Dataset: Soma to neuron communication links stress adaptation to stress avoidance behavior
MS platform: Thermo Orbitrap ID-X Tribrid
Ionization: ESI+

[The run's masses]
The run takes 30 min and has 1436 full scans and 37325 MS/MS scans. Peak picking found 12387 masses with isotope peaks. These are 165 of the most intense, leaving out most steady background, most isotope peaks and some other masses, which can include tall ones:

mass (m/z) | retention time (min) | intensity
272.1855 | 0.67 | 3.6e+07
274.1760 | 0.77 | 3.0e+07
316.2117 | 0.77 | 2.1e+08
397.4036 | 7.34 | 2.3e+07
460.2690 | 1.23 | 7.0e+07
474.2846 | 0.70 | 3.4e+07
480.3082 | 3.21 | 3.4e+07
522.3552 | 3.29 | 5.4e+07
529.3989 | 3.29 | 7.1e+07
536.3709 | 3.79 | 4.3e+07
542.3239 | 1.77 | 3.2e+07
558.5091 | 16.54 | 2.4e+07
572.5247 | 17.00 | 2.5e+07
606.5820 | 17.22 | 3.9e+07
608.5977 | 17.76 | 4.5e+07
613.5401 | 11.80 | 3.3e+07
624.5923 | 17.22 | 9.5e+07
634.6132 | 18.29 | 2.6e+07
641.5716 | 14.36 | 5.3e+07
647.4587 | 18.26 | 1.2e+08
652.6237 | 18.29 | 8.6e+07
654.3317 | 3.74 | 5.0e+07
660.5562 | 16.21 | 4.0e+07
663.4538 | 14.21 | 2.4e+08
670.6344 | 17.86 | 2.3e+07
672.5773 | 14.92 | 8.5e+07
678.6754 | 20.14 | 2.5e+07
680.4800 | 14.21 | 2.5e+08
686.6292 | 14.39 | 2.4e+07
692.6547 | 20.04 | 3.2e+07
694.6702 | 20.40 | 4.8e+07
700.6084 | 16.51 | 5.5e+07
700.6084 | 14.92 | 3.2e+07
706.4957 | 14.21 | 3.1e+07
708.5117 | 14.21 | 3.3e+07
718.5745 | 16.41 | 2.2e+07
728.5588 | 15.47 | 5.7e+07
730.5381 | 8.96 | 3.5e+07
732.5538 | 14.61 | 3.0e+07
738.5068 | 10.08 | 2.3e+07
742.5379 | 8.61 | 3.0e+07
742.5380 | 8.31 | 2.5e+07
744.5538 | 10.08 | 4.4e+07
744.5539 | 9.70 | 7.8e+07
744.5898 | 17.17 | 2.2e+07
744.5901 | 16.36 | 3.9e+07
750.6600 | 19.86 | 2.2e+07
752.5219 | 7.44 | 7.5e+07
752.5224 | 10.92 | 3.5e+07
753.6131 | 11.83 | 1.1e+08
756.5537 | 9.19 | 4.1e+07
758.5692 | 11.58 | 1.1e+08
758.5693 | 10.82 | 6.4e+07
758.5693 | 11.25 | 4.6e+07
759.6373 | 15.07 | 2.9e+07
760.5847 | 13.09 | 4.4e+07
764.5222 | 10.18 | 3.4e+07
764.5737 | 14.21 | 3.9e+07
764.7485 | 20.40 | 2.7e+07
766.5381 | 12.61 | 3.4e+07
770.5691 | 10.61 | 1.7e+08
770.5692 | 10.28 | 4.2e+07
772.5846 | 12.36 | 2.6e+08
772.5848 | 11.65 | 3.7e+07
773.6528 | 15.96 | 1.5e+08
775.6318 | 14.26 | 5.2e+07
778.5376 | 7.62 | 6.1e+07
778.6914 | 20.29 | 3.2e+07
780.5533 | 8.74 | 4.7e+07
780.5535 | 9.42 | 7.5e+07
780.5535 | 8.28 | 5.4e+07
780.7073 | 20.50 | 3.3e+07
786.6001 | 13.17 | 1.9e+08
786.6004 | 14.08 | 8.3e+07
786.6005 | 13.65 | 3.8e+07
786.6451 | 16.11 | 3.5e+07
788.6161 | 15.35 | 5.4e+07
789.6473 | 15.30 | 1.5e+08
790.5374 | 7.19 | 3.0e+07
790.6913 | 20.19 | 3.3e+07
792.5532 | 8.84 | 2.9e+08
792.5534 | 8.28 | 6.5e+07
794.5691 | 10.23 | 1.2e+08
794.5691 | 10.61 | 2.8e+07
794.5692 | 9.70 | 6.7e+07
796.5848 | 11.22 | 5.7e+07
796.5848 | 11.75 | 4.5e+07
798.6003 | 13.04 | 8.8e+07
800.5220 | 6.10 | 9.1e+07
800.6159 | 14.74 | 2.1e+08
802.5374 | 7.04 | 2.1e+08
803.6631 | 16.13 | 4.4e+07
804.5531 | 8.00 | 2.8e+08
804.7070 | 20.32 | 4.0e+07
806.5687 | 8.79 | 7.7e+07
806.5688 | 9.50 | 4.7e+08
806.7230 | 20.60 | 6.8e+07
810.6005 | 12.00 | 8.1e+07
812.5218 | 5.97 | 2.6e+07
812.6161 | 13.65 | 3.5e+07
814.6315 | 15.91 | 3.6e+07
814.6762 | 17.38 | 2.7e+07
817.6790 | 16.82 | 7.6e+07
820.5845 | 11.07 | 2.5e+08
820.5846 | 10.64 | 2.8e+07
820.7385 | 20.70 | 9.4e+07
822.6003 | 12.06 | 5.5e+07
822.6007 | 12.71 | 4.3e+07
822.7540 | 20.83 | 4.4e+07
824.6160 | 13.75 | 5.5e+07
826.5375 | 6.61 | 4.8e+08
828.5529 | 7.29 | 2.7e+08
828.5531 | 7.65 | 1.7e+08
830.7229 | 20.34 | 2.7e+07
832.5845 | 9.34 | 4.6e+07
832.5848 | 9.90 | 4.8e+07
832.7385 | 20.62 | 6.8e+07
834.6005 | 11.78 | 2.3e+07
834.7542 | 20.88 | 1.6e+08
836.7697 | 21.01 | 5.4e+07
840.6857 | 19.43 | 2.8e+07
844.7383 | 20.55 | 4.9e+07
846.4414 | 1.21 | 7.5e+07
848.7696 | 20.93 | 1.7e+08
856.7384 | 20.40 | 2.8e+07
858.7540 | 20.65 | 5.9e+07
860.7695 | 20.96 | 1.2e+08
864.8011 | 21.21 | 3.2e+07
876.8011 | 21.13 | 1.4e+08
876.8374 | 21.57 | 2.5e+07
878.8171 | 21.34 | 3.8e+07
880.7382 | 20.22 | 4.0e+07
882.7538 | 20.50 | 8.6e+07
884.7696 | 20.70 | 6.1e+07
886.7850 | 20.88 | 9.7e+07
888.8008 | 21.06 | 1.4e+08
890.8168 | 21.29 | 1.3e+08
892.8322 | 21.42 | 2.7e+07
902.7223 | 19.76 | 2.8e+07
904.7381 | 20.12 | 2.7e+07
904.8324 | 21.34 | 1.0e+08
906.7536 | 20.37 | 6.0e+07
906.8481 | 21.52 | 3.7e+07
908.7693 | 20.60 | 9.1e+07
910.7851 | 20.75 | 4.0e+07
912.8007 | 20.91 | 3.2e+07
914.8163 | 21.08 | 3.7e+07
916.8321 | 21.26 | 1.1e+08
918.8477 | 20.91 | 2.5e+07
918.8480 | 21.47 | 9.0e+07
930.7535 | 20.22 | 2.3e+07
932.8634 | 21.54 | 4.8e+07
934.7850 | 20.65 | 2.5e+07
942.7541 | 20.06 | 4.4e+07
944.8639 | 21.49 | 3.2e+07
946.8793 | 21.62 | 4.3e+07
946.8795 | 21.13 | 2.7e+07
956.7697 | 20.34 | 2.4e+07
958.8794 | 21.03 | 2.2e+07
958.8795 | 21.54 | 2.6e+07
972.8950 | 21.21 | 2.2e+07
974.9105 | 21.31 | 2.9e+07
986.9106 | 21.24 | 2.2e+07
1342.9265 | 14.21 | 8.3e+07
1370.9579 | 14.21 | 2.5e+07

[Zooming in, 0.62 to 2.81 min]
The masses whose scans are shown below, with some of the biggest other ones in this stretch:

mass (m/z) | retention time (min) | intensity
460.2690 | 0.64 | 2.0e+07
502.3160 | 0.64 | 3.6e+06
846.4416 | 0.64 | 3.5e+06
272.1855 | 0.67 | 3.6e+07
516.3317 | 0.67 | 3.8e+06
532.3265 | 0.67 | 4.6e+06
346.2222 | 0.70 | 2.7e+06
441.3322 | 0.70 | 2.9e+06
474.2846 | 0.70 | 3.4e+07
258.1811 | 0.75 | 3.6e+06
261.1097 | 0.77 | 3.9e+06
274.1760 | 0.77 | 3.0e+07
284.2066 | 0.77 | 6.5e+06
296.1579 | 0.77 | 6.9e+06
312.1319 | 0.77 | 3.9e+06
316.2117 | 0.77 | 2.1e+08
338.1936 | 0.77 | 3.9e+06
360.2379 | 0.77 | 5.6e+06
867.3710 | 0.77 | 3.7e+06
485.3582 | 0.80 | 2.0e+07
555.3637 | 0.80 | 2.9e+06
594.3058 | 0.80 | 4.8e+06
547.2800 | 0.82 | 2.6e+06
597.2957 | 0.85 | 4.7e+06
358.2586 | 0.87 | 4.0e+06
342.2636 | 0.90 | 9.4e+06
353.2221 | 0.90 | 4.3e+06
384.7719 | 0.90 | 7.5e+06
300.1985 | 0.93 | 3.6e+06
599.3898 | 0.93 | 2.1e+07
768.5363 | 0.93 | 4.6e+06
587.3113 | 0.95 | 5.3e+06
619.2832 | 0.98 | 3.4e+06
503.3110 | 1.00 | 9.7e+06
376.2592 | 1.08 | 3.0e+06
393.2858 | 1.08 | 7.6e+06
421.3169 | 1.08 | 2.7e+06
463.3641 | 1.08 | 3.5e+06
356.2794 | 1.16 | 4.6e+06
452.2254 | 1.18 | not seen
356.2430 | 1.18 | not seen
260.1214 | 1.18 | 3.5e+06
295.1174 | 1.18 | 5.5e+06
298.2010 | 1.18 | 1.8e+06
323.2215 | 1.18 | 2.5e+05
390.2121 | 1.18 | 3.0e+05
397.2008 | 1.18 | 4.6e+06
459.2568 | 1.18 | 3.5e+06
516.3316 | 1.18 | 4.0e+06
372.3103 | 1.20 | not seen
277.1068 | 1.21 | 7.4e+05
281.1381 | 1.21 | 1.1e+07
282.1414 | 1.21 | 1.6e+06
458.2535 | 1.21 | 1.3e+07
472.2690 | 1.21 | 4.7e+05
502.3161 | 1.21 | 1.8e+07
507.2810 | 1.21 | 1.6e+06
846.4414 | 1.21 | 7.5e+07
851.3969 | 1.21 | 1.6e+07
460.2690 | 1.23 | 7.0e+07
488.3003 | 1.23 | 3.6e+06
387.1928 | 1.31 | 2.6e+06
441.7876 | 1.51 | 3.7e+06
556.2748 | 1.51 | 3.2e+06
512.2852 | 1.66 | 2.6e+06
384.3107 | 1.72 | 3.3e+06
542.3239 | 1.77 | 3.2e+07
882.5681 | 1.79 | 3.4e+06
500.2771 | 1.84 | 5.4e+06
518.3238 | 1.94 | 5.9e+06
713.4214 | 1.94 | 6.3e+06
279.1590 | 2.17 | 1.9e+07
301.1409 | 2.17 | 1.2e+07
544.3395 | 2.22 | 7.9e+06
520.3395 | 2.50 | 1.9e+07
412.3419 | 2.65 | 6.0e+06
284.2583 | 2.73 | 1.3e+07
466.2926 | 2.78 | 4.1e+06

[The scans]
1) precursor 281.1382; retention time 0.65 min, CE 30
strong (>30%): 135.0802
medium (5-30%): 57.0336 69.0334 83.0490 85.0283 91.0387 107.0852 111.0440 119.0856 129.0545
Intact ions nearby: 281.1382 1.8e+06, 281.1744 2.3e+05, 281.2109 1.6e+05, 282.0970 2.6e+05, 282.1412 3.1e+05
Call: Ion formula C15H21O5+; adduct and structure open. Confidence 1.00.
Structure candidates for C15H22O6 [M+H-H2O]+, most likely first:
  Cc1ccc(C2OC(CO)C(O)C(C(O)CO)O2)cc1C, p=27%
  Cc1ccc(C2OCC(O)C(C(O)C(O)CO)O2)cc1C, p=9%
  Cc1ccc(C2OCC(O)C(C(O)C(O)CO)O2)c(C)c1, p=7%
  not listed, p=57%
Assigned peaks:
  57.0336 = C3H5O+
  69.0334 = C4H5O+
  83.0490 = C5H7O+
  85.0283 = C4H5O2+
  91.0387 = C3H7O3+
  107.0852 = C8H11+
  111.0440 = C6H7O2+
  119.0856 = C9H11+
  129.0545 = C6H9O3+
  135.0802 = C9H11O+

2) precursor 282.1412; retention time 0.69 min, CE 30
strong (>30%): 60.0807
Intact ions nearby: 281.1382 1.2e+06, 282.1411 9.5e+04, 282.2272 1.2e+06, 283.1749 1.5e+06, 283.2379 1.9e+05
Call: Best ion formula, uncertain: C15H21O5+. What was isolated is the M+1 isotope of that ion. The spectrum may be mixed.

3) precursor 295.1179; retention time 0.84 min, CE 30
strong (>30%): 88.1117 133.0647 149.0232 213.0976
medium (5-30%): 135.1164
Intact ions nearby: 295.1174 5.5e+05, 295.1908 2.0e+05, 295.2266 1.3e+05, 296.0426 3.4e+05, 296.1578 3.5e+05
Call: Best ion formula, uncertain: C15H19O6+. This scan alone may not settle the call. The spectrum may be mixed.

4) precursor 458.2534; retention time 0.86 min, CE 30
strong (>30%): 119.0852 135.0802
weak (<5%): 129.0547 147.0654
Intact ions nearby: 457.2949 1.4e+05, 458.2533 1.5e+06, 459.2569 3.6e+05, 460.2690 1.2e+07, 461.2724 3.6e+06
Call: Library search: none. Candidate ion formulas, none certain: C26H36NO6+ 0.83. If C26H36NO6+: fragment formulas: 147.0654 C6H11O4+, 135.0802 C9H11O+, 129.0547 C6H9O3+, 119.0852 C9H11+.

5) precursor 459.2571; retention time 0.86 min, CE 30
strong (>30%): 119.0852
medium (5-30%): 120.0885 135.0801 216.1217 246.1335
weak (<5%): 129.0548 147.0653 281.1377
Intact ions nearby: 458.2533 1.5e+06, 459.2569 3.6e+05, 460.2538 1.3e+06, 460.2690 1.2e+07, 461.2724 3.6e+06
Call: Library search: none. Formula: undetermined. By mass alone: 135.0801 C9H11O+, 119.0852 C9H11+.

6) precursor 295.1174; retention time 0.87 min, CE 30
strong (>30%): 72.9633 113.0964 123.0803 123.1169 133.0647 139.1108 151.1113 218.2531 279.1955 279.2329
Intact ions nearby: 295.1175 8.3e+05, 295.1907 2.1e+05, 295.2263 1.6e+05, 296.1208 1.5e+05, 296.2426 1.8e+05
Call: Ion formula C15H19O6+; adduct and structure open. This scan alone may not settle the call. Confidence 0.97.
Assigned peaks:
  113.0964 = C7H13O+
  123.0803 = C8H11O+
  123.1169 = C9H15+
  133.0647 = C9H9O+
  139.1108 = C9H15O+
  151.1113 = C10H15O+

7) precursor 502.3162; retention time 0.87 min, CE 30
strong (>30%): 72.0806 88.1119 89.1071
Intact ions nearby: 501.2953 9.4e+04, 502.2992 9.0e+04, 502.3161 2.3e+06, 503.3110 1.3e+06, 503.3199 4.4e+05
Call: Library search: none. Formula: undetermined. By mass alone: 89.1071 C4H13N2+, 88.1119 C5H14N+, 72.0806 C4H10N+.

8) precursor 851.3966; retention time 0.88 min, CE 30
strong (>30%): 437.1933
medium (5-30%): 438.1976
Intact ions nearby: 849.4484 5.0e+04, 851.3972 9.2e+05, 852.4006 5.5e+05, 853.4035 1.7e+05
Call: Best ion formula, uncertain: C48H60NaO12+. Confidence 0.73.
Assigned peaks:
  437.1933 = C24H30NaO6+

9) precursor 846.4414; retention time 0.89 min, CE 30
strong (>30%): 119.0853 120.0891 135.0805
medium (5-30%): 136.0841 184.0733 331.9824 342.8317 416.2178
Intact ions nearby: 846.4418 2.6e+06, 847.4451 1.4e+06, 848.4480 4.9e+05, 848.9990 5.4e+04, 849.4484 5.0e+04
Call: Best ion formula, uncertain: C48H64NO12+. This ion alone may not settle the call. Confidence 0.71.
Assigned peaks:
  119.0853 = C9H11+
  135.0805 = C9H11O+

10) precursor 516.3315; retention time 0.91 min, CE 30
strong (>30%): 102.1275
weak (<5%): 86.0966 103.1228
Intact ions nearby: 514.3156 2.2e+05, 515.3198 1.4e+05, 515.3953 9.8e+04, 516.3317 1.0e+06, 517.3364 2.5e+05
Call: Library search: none. Candidate ion formulas, none certain: C30H46NO6+ 0.77. If C30H46NO6+: assigned ions: 102.1275 C6H16N+, 86.0966 C5H12N+.

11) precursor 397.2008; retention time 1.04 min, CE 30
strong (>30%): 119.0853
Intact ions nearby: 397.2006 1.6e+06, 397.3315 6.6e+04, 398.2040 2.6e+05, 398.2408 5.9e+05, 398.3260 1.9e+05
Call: Ion formula C24H29O5+; adduct and structure open. Confidence 0.96.
Structure candidates for C24H30O6 [M+H-H2O]+, most likely first:
  Dimethyldibenzylidene sorbitol, Cc1ccc(C2OC3COC(c4ccc(C)c(C)c4)OC3C(C(O)CO)O2)cc1C, p=21%
  Cc1ccc(C)c(C2OC3COC(c4cc(C)ccc4C)OC3C(C(O)CO)O2)c1, p=7%
  not listed, p=72%
Assigned peaks:
  119.0853 = C9H11+

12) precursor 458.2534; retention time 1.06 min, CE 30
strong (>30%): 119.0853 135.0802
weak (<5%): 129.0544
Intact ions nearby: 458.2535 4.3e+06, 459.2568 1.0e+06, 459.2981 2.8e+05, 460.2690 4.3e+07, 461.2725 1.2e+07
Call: The ion is best explained as C26H36NO6+.
Assigned peaks:
  119.0853 = C9H11+
  129.0544 = C6H9O3+
  135.0802 = C9H11O+

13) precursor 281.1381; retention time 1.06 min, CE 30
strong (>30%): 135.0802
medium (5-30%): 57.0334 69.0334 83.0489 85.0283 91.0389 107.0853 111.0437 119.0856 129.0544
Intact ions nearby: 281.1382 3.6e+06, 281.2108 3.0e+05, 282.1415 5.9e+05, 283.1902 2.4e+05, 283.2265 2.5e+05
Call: Ion formula C15H21O5+; adduct and structure open. Confidence 1.00.
Structure candidates for C15H22O6 [M+H-H2O]+, most likely first:
  Cc1ccc(C2OC(CO)C(O)C(C(O)CO)O2)cc1C, p=27%
  Cc1ccc(C2OCC(O)C(C(O)C(O)CO)O2)cc1C, p=9%
  Cc1ccc(C2OCC(O)C(C(O)C(O)CO)O2)c(C)c1, p=7%
  not listed, p=57%
Assigned peaks:
  57.0334 = C3H5O+
  69.0334 = C4H5O+
  83.0489 = C5H7O+
  85.0283 = C4H5O2+
  91.0389 = C3H7O3+
  107.0853 = C8H11+
  111.0437 = C6H7O2+
  119.0856 = C9H11+
  129.0544 = C6H9O3+
  135.0802 = C9H11O+

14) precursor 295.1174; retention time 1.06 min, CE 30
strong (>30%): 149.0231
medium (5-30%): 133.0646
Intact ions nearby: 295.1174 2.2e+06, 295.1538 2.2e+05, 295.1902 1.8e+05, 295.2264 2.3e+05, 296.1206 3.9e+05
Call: Best ion formula, uncertain: C15H19O6+. Confidence 0.83.
Assigned peaks:
  133.0646 = C9H9O+
  149.0231 = C8H5O3+

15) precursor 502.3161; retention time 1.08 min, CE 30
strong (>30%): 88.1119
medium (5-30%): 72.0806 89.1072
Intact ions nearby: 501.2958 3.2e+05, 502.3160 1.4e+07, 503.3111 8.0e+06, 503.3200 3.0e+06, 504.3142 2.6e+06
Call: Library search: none. Formula: undetermined. By mass alone: 89.1072 C4H13N2+, 88.1119 C5H14N+, 72.0806 C4H10N+.

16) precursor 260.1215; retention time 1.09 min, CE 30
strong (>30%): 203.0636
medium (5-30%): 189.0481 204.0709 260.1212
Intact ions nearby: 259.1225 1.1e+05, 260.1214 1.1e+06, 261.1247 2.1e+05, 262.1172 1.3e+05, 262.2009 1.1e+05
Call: Formula C14H17N3S ([M+H]+), rings plus double bonds: 8. No structure assigned.
Assigned peaks:
  189.0481 = C10H9N2S+
  203.0636 = C11H11N2S+
  260.1212 = precursor

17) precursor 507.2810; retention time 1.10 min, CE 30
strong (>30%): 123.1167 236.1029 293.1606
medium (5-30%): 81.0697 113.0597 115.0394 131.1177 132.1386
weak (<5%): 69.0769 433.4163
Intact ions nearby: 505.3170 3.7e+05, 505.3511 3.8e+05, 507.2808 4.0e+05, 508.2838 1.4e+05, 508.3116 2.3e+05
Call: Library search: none. Candidate ion formulas, none certain: C25H39N4O7+ 0.39. By mass alone: 131.1177 C6H15N2O+, 123.1167 C9H15+, 113.0597 C6H9O2+, 81.0697 C6H9+.

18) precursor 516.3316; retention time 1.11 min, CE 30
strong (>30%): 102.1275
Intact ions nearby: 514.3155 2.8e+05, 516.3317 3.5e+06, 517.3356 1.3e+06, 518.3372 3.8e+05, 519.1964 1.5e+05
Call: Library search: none. Candidate ion formulas, none certain: C30H46NO6+ 0.84. By mass alone: 102.1275 C6H16N+.

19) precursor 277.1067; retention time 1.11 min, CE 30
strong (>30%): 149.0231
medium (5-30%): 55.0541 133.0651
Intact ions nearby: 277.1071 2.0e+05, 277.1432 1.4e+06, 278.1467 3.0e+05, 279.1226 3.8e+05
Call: Ion formula C15H17O5+; adduct and structure open. Confidence 0.99. Likely class: Benzene and substituted derivatives.
Assigned peaks:
  55.0541 = C4H7+
  133.0651 = C9H9O+
  149.0231 = C8H5O3+

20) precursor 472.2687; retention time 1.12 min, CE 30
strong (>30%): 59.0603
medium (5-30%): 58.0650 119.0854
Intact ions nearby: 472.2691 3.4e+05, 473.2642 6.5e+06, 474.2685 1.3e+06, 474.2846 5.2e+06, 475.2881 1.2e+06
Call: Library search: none. Formula: undetermined. By mass alone: 119.0854 C9H11+, 59.0603 C2H7N2+, 58.0650 C3H8N+.

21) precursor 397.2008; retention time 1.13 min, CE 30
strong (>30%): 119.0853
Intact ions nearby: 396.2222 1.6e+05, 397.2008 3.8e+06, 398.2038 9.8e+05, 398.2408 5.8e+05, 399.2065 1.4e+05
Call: Ion formula C24H29O5+; adduct and structure open. Confidence 0.96.
Structure candidates for C24H30O6 [M+H-H2O]+, most likely first:
  Dimethyldibenzylidene sorbitol, Cc1ccc(C2OC3COC(c4ccc(C)c(C)c4)OC3C(C(O)CO)O2)cc1C, p=21%
  Cc1ccc(C)c(C2OC3COC(c4cc(C)ccc4C)OC3C(C(O)CO)O2)c1, p=7%
  not listed, p=72%
Assigned peaks:
  119.0853 = C9H11+

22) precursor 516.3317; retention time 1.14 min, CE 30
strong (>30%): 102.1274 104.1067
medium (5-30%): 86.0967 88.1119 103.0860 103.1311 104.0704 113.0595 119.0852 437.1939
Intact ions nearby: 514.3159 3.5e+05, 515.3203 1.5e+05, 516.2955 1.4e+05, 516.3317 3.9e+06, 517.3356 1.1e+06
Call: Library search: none. Candidate ion formulas, none certain: C30H46NO6+ 0.79. If C30H46NO6+: fragments: 119.0852 C9H11+, 113.0595 C6H9O2+, 104.1067 C5H14NO+, 104.0704 C4H10NO2+, 102.1274 C6H16N+, 88.1119 C5H14N+, 86.0967 C5H12N+.

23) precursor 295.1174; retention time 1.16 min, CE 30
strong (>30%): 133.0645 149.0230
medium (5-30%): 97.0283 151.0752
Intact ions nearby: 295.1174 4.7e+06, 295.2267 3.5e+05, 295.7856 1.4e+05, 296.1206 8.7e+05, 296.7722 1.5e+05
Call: Ion formula C15H19O6+; adduct and structure open. Confidence 0.99.
Assigned peaks:
  97.0283 = C5H5O2+
  133.0645 = C9H9O+
  149.0230 = C8H5O3+
  151.0752 = C9H11O2+

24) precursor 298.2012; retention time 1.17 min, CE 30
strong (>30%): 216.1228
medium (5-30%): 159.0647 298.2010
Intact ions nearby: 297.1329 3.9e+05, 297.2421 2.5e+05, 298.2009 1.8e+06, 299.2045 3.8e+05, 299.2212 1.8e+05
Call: Ion formula C16H28NO4+; adduct and structure open. Confidence 1.00.
Assigned peaks:
  159.0647 = C7H11O4+
  216.1228 = C10H18NO4+
  298.2010 = precursor

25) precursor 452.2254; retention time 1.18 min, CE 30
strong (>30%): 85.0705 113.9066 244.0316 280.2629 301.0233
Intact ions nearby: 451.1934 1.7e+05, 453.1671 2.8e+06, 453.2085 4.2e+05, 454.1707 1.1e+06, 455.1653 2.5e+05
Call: Best ion formula, uncertain: C21H35NNaO8+. This scan alone may not settle the call. Much of the strong signal is not assigned to this ion.

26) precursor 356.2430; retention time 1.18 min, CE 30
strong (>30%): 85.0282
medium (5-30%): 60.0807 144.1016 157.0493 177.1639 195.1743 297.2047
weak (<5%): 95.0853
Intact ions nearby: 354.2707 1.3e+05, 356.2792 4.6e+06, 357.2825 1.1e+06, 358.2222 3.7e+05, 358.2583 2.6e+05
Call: acylcarnitine; CAR 12:2;O; C19H33NO5; [M+H]+.
Assigned peaks:
  60.0807 = C3H10N+
  85.0282 = C4H5O2+
  95.0853 = C7H11+
  144.1016 = C7H14NO2+
  157.0493 = C7H9O4+
  177.1639 = C13H21+
  195.1743 = C13H23O+
  297.2047 = C17H29O4+

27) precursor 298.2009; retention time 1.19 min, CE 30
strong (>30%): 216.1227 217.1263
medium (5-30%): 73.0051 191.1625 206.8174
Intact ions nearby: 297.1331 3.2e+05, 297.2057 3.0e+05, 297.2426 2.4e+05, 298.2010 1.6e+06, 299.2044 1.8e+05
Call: Best ion formula, uncertain: C16H28NO4+. This ion alone may not settle the call. Much of the strong signal is not assigned to this ion.

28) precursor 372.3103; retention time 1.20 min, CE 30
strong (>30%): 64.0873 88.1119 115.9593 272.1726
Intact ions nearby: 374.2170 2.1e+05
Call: Best ion formula, uncertain: C21H42NO4+. Much of the strong signal is not assigned to this ion.

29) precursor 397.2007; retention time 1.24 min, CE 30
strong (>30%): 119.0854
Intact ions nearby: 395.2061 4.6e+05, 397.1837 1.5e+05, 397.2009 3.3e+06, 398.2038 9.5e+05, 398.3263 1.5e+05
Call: Ion formula C24H29O5+; adduct and structure open. Confidence 0.96.
Assigned peaks:
  119.0854 = C9H11+

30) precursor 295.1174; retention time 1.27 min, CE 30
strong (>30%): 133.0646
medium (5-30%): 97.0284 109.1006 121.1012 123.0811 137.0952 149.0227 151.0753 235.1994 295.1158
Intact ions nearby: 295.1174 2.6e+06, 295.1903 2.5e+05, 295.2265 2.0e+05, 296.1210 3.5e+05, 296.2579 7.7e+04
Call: Ion formula C15H19O6+; adduct and structure open. Confidence 0.99.
Assigned peaks:
  97.0284 = C5H5O2+
  109.1006 = C8H13+
  121.1012 = C9H13+
  123.0811 = C8H11O+
  133.0646 = C9H9O+
  137.0952 = C9H13O+
  149.0227 = C8H5O3+
  151.0753 = C9H11O2+
  295.1158 = precursor

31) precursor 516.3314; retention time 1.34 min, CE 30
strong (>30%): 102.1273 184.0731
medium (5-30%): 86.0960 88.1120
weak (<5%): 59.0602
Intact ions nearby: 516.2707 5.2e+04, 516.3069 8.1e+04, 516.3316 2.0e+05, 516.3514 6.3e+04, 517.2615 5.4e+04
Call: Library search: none. Candidate ion formulas, none certain: C30H46NO6+ 0.52. If C30H46NO6+: assigned product ions: 102.1273 C6H16N+, 88.1120 C5H14N+, 86.0960 C5H12N+. The spectrum may be mixed.

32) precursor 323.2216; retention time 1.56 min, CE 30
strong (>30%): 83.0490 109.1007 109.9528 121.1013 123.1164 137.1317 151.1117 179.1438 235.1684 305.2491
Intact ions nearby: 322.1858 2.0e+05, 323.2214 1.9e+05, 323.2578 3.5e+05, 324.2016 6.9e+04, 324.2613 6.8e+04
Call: Ion formula C19H31O4+; adduct and structure open. This scan alone may not settle the call. Confidence 0.97. The spectrum may be mixed.
Assigned peaks:
  83.0490 = C5H7O+
  109.1007 = C8H13+
  121.1013 = C9H13+
  123.1164 = C9H15+
  137.1317 = C10H17+
  151.1117 = C10H15O+
  235.1684 = C15H23O2+

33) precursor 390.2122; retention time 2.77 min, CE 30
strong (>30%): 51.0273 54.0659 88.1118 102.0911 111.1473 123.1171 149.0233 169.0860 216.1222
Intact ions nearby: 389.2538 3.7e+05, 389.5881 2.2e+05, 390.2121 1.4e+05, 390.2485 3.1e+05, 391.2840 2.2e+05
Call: Best ion formula, uncertain: C18H32NO8+. This scan alone may not settle the call. Confidence 0.79. The spectrum may be mixed.
Assigned peaks:
  88.1118 = C5H14N+
  102.0911 = C5H12NO+
  123.1171 = C9H15+
  149.0233 = C8H5O3+
  169.0860 = C9H13O3+
  216.1222 = C10H18NO4+

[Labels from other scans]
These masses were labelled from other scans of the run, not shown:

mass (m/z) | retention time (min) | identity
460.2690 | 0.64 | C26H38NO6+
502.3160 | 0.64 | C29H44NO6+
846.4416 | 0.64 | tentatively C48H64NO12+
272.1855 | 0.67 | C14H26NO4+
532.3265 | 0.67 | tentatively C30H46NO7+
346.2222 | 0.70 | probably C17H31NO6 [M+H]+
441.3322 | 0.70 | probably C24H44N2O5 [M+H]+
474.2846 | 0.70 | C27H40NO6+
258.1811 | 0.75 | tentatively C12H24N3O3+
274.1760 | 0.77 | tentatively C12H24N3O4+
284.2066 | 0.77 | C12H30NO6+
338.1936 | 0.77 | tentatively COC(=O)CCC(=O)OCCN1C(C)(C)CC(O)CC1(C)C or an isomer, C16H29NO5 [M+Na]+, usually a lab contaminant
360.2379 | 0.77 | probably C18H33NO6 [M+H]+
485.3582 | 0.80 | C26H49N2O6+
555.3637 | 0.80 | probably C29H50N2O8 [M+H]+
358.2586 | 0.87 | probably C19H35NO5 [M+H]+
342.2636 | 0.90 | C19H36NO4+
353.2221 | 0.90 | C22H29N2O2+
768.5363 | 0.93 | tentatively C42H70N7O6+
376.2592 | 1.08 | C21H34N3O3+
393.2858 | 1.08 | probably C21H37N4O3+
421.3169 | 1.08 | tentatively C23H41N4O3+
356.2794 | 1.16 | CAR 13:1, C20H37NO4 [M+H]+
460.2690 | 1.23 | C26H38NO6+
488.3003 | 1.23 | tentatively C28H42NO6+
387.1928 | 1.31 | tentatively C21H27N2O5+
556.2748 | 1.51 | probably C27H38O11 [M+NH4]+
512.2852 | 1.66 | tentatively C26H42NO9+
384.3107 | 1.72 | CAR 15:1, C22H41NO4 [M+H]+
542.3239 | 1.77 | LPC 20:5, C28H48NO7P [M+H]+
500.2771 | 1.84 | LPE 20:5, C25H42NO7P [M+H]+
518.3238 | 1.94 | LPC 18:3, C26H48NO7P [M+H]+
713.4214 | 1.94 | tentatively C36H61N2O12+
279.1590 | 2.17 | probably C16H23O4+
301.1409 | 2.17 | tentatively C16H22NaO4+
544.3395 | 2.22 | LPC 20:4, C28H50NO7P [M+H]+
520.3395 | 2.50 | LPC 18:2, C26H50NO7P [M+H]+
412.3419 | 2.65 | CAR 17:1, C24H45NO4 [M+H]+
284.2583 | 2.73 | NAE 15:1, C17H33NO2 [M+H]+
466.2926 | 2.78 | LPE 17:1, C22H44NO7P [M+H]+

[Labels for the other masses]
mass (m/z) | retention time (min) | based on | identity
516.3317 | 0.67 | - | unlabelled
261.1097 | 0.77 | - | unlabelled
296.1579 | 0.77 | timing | probably [M+Na]+ of the molecule that gives 274.1760 (tentatively C12H23N3O4)
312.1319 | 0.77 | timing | probably [M+K]+ of the molecule that gives 274.1760 (tentatively C12H23N3O4)
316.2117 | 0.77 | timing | probably [M+H]+ of the molecule that gives 338.1936 (tentatively COC(=O)CCC(=O)OCCN1C(C)(C)CC(O)CC1(C)C or an isomer), usually a lab contaminant
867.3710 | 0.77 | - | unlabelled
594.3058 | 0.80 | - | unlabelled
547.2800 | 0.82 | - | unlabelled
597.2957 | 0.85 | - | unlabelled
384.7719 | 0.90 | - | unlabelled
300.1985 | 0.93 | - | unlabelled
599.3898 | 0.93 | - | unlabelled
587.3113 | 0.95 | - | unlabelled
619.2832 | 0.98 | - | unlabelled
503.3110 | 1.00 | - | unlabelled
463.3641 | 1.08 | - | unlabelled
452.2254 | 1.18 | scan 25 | tentatively C21H35NNaO8+ (the spectrum may be mixed) (not in the survey scan, so doubtful)
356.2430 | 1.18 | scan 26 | CAR 12:2;O, C19H33NO5 [M+H]+ (not in the survey scan, so doubtful)
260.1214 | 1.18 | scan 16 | probably C14H17N3S [M+H]+
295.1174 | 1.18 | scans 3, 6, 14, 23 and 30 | tentatively C15H19O6+ (the spectrum may be mixed)
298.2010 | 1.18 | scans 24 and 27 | C16H28NO4+
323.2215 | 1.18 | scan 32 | probably C19H31O4+ (the spectrum may be mixed)
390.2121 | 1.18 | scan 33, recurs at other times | tentatively C18H32NO8+ (the spectrum may be mixed) (perhaps background, or a peak's tail)
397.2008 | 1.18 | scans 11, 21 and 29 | C24H29O5+
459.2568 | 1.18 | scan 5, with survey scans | probably an isotope peak of 458.2535
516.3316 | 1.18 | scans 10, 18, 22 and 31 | unlabelled
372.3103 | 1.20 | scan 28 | tentatively C21H42NO4+ (the spectrum may be mixed) (not in the survey scan, so doubtful)
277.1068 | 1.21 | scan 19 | C15H17O5+
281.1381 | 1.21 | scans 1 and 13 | C15H21O5+
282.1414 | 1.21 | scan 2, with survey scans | probably an isotope peak of 281.1381
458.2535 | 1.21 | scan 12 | C26H36NO6+
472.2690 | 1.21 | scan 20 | unlabelled
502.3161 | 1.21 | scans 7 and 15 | unlabelled
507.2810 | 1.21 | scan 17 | unlabelled
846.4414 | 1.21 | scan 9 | tentatively C48H64NO12+
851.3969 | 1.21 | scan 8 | tentatively C48H60NaO12+
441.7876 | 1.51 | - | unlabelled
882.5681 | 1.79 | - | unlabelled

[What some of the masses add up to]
- At 0.77 min, 2 masses probably come from one molecule, tentatively COC(=O)CCC(=O)OCCN1C(C)(C)CC(O)CC1(C)C or an isomer (C16H29NO5), usually a lab contaminant: 338.1936 [M+Na]+ and 316.2117 [M+H]+.
- At 0.77 min, 3 masses probably come from one molecule, C12H23N3O4: 274.1760 [M+H]+, 296.1579 [M+Na]+ and 312.1319 [M+K]+.